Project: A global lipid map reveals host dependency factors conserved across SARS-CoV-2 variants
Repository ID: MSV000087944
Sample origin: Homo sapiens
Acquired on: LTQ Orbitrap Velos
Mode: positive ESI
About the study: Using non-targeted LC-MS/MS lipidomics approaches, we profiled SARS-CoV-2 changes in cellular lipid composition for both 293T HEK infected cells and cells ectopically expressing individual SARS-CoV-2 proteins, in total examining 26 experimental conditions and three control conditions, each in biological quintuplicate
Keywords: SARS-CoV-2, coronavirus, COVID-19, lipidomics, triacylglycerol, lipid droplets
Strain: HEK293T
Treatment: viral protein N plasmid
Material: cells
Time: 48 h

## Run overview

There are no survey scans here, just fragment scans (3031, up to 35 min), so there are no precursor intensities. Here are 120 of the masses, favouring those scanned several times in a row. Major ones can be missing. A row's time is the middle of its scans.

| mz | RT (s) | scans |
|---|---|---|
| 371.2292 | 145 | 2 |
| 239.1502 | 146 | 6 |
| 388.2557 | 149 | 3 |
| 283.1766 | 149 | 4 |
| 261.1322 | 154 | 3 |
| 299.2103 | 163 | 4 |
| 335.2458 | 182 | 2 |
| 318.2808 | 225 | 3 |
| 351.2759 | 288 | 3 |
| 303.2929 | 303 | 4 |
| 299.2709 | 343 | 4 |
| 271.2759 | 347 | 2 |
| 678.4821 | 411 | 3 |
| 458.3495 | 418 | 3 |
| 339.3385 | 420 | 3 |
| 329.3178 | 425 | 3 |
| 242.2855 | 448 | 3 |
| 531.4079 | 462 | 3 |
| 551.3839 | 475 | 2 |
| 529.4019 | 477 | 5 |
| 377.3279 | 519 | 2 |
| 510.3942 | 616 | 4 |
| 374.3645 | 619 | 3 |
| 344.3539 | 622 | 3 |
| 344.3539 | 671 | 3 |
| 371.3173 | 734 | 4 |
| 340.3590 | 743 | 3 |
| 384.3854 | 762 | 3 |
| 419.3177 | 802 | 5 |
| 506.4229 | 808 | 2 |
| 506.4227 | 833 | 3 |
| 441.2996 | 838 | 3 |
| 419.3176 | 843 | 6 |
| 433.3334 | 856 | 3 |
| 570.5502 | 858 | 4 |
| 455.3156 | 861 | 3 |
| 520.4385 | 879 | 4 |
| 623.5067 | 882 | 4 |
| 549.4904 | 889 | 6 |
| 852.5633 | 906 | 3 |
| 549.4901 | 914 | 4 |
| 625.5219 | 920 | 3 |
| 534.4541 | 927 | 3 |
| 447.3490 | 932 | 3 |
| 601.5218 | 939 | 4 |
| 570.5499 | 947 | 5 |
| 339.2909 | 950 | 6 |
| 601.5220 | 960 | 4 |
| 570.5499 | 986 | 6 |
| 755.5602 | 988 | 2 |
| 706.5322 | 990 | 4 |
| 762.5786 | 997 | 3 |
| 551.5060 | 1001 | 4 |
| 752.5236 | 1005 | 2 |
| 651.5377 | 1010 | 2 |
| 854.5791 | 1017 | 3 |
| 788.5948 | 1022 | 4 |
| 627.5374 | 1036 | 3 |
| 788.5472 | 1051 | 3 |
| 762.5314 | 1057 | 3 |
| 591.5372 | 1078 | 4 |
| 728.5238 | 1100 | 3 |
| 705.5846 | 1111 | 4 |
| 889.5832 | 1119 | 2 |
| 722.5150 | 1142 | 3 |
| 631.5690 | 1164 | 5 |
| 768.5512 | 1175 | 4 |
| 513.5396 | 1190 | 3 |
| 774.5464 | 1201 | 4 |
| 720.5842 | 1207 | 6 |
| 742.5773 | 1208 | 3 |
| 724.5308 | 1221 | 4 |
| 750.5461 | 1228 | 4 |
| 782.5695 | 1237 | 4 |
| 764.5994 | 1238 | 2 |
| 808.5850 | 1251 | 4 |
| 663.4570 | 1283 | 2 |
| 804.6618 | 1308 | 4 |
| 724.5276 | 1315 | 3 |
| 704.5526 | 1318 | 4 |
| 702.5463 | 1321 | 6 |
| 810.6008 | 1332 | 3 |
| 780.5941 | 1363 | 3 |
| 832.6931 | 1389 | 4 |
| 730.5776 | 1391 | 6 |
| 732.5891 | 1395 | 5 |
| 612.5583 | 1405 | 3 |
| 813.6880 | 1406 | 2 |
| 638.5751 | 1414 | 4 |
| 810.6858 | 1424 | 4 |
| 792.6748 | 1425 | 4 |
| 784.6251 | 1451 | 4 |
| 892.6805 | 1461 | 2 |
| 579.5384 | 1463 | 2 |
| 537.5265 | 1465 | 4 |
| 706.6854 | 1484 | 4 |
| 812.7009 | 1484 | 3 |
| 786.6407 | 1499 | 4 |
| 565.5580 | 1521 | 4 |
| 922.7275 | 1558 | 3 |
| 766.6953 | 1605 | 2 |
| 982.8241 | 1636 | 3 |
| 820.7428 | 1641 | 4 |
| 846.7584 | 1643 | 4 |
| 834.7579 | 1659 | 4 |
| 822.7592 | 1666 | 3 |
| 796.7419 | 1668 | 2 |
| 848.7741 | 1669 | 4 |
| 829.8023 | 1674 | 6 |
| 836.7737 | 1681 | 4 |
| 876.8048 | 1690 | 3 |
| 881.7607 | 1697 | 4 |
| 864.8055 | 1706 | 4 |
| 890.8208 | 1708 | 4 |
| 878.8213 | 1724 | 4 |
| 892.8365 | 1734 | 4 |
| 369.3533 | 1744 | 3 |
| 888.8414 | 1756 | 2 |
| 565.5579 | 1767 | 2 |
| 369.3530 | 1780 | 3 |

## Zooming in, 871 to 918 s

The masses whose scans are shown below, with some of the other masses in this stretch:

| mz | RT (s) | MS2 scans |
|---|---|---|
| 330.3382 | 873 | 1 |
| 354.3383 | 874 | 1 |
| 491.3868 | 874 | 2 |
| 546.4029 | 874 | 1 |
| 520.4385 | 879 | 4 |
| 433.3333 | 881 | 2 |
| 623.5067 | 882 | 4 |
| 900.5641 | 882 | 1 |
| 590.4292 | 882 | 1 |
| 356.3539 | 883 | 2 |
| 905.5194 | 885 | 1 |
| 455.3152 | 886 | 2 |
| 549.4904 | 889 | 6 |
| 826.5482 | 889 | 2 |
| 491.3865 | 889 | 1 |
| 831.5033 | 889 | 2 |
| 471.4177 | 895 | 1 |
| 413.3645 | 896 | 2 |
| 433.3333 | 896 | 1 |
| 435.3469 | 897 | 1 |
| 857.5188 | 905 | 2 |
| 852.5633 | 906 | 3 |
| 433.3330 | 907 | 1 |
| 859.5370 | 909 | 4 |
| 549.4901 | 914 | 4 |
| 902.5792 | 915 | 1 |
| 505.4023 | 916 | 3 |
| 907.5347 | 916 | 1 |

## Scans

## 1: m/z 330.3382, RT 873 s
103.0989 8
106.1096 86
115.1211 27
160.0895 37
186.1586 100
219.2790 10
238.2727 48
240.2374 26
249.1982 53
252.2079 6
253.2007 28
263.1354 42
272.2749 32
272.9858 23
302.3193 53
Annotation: Best ion formula, uncertain: C20H44NO2+. Much of the strong signal is not assigned to this ion.

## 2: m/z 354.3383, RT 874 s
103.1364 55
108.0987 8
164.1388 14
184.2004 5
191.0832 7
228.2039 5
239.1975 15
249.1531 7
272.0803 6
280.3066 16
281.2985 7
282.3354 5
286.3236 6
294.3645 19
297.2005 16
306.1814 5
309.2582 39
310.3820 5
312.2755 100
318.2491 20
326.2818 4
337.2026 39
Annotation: Best ion formula, uncertain: C22H44NO2+. Much of the strong signal is not assigned to this ion.

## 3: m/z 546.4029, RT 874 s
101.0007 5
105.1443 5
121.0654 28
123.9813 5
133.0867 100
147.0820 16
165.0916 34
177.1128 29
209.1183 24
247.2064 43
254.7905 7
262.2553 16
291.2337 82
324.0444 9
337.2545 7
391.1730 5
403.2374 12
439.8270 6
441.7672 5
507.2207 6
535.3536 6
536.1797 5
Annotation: Tentatively CCCCCCCCCc1ccc(OCCOCCOCCOCCOCCOCCOCCO)cc1 or a related isomer (C29H52O8, [M+NH4]+).
Assigned peaks: 121.0654 C8H9O+; 147.0820 C10H11O+; 165.0916 C10H13O2+; 209.1183 C12H17O3+; 247.2064 C17H27O+; 291.2337 C19H31O2+
Ranked candidates for C29H52O8 [M+NH4]+: 21% CCCCCCCCCc1ccc(OCCOCCOCCOCCOCCOCCOCCO)cc1; 17% CCCCCCC(C)(C)c1ccc(OCCOCCOCCOCCOCCOCCOCCO)cc1; 62% none of these

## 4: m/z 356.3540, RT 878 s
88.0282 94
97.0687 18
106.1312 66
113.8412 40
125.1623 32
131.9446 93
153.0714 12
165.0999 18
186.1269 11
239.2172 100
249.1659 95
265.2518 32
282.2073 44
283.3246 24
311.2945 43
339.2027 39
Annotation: Ion formula C22H46NO2+; adduct and structure open.

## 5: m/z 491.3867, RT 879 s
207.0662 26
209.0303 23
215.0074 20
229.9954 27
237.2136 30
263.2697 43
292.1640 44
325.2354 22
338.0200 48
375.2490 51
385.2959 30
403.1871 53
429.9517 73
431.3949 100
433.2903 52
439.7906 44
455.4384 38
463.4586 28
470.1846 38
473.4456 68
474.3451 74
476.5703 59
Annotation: Ion formula C29H51N2O4+; adduct and structure open. A better scan would help confirm this. Much of the strong signal is not assigned to this ion.

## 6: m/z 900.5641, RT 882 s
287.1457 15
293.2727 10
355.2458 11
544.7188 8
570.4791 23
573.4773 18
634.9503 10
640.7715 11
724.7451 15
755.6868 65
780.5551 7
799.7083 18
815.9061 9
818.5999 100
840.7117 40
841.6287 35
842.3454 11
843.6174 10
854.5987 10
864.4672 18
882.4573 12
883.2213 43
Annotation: Best ion formula, uncertain: C47H83NO13P+. A better scan would help confirm this. Much of the strong signal is not assigned to this ion.

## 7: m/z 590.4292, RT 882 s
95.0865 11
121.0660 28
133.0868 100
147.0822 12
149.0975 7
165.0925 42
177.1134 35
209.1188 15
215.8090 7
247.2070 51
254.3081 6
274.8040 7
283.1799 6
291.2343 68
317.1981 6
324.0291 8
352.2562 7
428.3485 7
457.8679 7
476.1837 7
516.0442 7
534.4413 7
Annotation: Tentatively CCCCCCCCCc1ccc(OCCOCCOCCOCCOCCOCCOCCOCCO)cc1 or a related isomer (C31H56O9, [M+NH4]+).
Assigned peaks: 95.0865 C7H11+; 121.0660 C8H9O+; 149.0975 C10H13O+; 165.0925 C10H13O2+; 209.1188 C12H17O3+; 247.2070 C17H27O+; 291.2343 C19H31O2+; 317.1981 C16H29O6+
Ranked candidates for C31H56O9 [M+NH4]+: 33% CCCCCCCCCc1ccc(OCCOCCOCCOCCOCCOCCOCCOCCO)cc1; 4% CCC(C)CCC(CC)c1ccc(OCCOCCOCCOCCOCCOCCOCCOCCO)cc1; 4% CCCCCCC(C)(C)c1ccc(OCCOCCOCCOCCOCCOCCOCCOCCO)cc1; 3% CCCCC(CCCC)c1ccc(OCCOCCOCCOCCOCCOCCOCCOCCO)cc1; 56% none of these

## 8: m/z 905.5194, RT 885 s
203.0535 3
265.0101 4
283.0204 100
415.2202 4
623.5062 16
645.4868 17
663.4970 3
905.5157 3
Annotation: [M+Na]+ of PI 38:6, C47H79O13P.
Assigned peaks: 265.0101 C6H11NaO8P+; 283.0204 C6H13NaO9P+; 905.5157 C47H79NaO13P+ (precursor)

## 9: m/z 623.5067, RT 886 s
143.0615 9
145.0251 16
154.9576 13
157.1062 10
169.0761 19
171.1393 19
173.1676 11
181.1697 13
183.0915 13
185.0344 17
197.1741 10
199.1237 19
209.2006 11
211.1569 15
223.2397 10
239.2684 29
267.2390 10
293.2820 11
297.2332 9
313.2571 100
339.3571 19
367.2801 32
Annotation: Ion formula C41H67O4+; adduct and structure open. A better scan would help confirm this. Much of the strong signal is not assigned to this ion.

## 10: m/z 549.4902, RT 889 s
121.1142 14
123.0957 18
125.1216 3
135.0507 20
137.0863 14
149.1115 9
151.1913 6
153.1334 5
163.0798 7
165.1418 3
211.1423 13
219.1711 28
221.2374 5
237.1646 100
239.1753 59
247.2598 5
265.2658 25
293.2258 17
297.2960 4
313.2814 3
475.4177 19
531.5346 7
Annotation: Best ion formula, uncertain: C35H65O4+. Much of the strong signal is not assigned to this ion.

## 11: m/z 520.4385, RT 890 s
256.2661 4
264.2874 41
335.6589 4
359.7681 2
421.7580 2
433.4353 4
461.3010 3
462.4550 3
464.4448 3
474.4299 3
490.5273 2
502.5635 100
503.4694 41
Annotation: Best ion formula, uncertain: C32H58NO4+. A better scan would help confirm this. Much of the strong signal is not assigned to this ion.

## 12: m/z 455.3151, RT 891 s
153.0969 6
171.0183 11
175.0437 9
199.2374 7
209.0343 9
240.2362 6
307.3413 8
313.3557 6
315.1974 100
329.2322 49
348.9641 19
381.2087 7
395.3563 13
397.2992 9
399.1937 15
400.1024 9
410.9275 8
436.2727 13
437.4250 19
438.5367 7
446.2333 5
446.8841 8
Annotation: Best ion formula, uncertain: C27H44NaO4+. Another ion of the same compound would help confirm this.

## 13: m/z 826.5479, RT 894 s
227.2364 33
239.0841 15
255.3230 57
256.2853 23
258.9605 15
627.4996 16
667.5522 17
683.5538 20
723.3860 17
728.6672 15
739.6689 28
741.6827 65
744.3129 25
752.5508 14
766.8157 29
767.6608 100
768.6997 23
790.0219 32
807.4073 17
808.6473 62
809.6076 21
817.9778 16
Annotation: Best ion formula, uncertain: C41H81NO13P+. Another ion of the same compound would help confirm this. Much of the strong signal is not assigned to this ion.

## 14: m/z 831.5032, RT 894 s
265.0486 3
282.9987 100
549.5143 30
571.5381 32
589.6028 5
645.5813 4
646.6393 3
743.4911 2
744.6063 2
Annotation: Likely the lipid PI 32:1 (C41H77O13P, [M+Na]+). A better scan would help confirm this.

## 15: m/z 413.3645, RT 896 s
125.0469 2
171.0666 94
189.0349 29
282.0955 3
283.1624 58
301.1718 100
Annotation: Ion formula C25H49O4+; adduct and structure open. A better scan would help confirm this. Much of the strong signal is not assigned to this ion.

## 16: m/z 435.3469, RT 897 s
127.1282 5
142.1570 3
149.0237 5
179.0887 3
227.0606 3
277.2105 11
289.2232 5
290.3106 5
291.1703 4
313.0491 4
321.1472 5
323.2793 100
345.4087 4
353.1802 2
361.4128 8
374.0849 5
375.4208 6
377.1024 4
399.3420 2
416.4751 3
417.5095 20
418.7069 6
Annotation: Ion formula C25H48NaO4+; adduct and structure open. Another ion of the same compound would help confirm this. Much of the strong signal is not assigned to this ion.

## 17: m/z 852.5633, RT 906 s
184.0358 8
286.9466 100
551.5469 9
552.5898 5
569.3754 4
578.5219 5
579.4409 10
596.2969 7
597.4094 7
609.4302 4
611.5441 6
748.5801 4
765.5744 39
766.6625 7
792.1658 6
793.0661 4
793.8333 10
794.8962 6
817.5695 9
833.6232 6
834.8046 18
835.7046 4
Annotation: Best ion formula, uncertain: C43H83NO13P+. Another ion of the same compound would help confirm this.

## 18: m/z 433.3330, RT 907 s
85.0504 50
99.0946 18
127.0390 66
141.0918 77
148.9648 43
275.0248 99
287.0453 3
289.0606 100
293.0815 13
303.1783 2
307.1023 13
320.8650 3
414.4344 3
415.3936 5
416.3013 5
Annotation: Ion formula C27H45O4+; adduct and structure open. A better scan would help confirm this. Much of the strong signal is not assigned to this ion.

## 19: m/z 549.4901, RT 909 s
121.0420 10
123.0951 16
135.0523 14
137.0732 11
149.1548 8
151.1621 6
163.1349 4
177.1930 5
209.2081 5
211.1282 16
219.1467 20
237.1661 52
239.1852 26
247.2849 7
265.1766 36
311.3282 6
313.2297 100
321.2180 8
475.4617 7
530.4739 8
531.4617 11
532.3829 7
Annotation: Ion formula C35H65O4+; adduct and structure open. A better scan would help confirm this. Much of the strong signal is not assigned to this ion.

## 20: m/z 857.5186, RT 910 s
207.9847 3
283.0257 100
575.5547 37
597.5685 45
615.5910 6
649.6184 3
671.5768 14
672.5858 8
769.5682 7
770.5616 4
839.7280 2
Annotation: Tentatively the lipid PI 34:2 (C43H79O13P, [M+Na]+). A better scan would help confirm this.

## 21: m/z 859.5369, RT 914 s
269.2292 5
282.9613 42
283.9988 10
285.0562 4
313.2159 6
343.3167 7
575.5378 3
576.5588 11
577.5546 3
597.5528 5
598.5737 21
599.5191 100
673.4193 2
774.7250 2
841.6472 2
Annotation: C45H80O13P+; most likely C45H79O13P as [M+H]+. No structure assigned. A better scan would help confirm this.
Assigned peaks: 313.2159 C14H34O5P+; 599.5191 C36H72O4P+

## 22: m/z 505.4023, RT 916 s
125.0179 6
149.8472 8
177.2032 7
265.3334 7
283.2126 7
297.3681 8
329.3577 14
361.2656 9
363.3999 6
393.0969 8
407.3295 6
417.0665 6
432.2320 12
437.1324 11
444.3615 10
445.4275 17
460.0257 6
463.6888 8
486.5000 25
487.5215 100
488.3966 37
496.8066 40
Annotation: Best ion formula, uncertain: C30H53N2O4+. A better scan would help confirm this. Much of the strong signal is not assigned to this ion.

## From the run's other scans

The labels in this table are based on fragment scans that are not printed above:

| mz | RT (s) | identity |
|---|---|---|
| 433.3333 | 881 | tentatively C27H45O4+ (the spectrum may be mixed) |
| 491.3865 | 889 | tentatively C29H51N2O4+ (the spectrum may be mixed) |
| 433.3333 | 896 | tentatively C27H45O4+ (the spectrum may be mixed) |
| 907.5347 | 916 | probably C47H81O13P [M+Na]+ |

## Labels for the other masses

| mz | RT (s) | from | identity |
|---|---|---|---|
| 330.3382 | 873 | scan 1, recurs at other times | tentatively C20H44NO2+ (the spectrum may be mixed) (perhaps background, or a peak's tail) |
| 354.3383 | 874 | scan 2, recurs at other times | tentatively C22H44NO2+ (the spectrum may be mixed) (perhaps background, or a peak's tail) |
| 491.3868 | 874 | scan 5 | probably C29H51N2O4+ (the spectrum may be mixed) |
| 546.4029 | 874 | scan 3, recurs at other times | tentatively CCCCCCCCCc1ccc(OCCOCCOCCOCCOCCOCCOCCO)cc1 or an isomer, C29H52O8 [M+NH4]+, usually a lab contaminant (perhaps background, or a peak's tail) |
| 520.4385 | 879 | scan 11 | tentatively C32H58NO4+ (the spectrum may be mixed) |
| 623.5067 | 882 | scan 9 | probably C41H67O4+ (the spectrum may be mixed) |
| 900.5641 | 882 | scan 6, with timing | probably [M+NH4]+ of the molecule that gives 905.5194 (PI 38:6) |
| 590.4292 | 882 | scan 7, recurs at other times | tentatively CCCCCCCCCc1ccc(OCCOCCOCCOCCOCCOCCOCCOCCO)cc1 or an isomer, C31H56O9 [M+NH4]+, usually a lab contaminant (perhaps background, or a peak's tail) |
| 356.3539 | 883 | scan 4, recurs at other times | probably C22H46NO2+ (perhaps background, or a peak's tail) |
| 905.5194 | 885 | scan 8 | PI 38:6, C47H79O13P [M+Na]+ |
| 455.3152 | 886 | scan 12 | tentatively C27H44NaO4+ |
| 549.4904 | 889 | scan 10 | tentatively C35H65O4+ (the spectrum may be mixed) |
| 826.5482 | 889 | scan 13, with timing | probably [M+NH4]+ of the molecule that gives 831.5033 (likely PI 32:1) |
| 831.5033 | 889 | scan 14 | likely PI 32:1, C41H77O13P [M+Na]+ |
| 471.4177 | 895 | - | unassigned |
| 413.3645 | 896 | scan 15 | probably C25H49O4+ (the spectrum may be mixed) |
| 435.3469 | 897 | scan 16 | probably C25H48NaO4+ (the spectrum may be mixed) |
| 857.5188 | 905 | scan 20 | tentatively PI 34:2, C43H79O13P [M+Na]+ |
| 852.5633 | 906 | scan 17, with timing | probably [M+NH4]+ of the molecule that gives 857.5188 (tentatively PI 34:2) |
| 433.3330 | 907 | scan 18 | probably C27H45O4+ (the spectrum may be mixed) |
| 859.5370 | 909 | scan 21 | probably C45H79O13P [M+H]+ |
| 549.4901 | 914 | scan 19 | probably C35H65O4+ (the spectrum may be mixed) |
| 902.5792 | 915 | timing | probably [M+NH4]+ of the molecule that gives 907.5347 (C47H81O13P) |
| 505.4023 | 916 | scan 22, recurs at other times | tentatively C30H53N2O4+ (the spectrum may be mixed) (perhaps background, or a peak's tail) |

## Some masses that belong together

- At 885 s, 2 masses probably come from one molecule, PI 38:6 (C47H79O13P): 905.5194 [M+Na]+ and 900.5641 [M+NH4]+.
- At 889 s, 2 masses probably come from one molecule, likely PI 32:1 (C41H77O13P): 831.5033 [M+Na]+ and 826.5482 [M+NH4]+.
- At 905 s, 2 masses probably come from one molecule, tentatively PI 34:2 (C43H79O13P): 857.5188 [M+Na]+ and 852.5633 [M+NH4]+.
- At 916 s, 2 masses probably come from one molecule, C47H81O13P: 907.5347 [M+Na]+ and 902.5792 [M+NH4]+.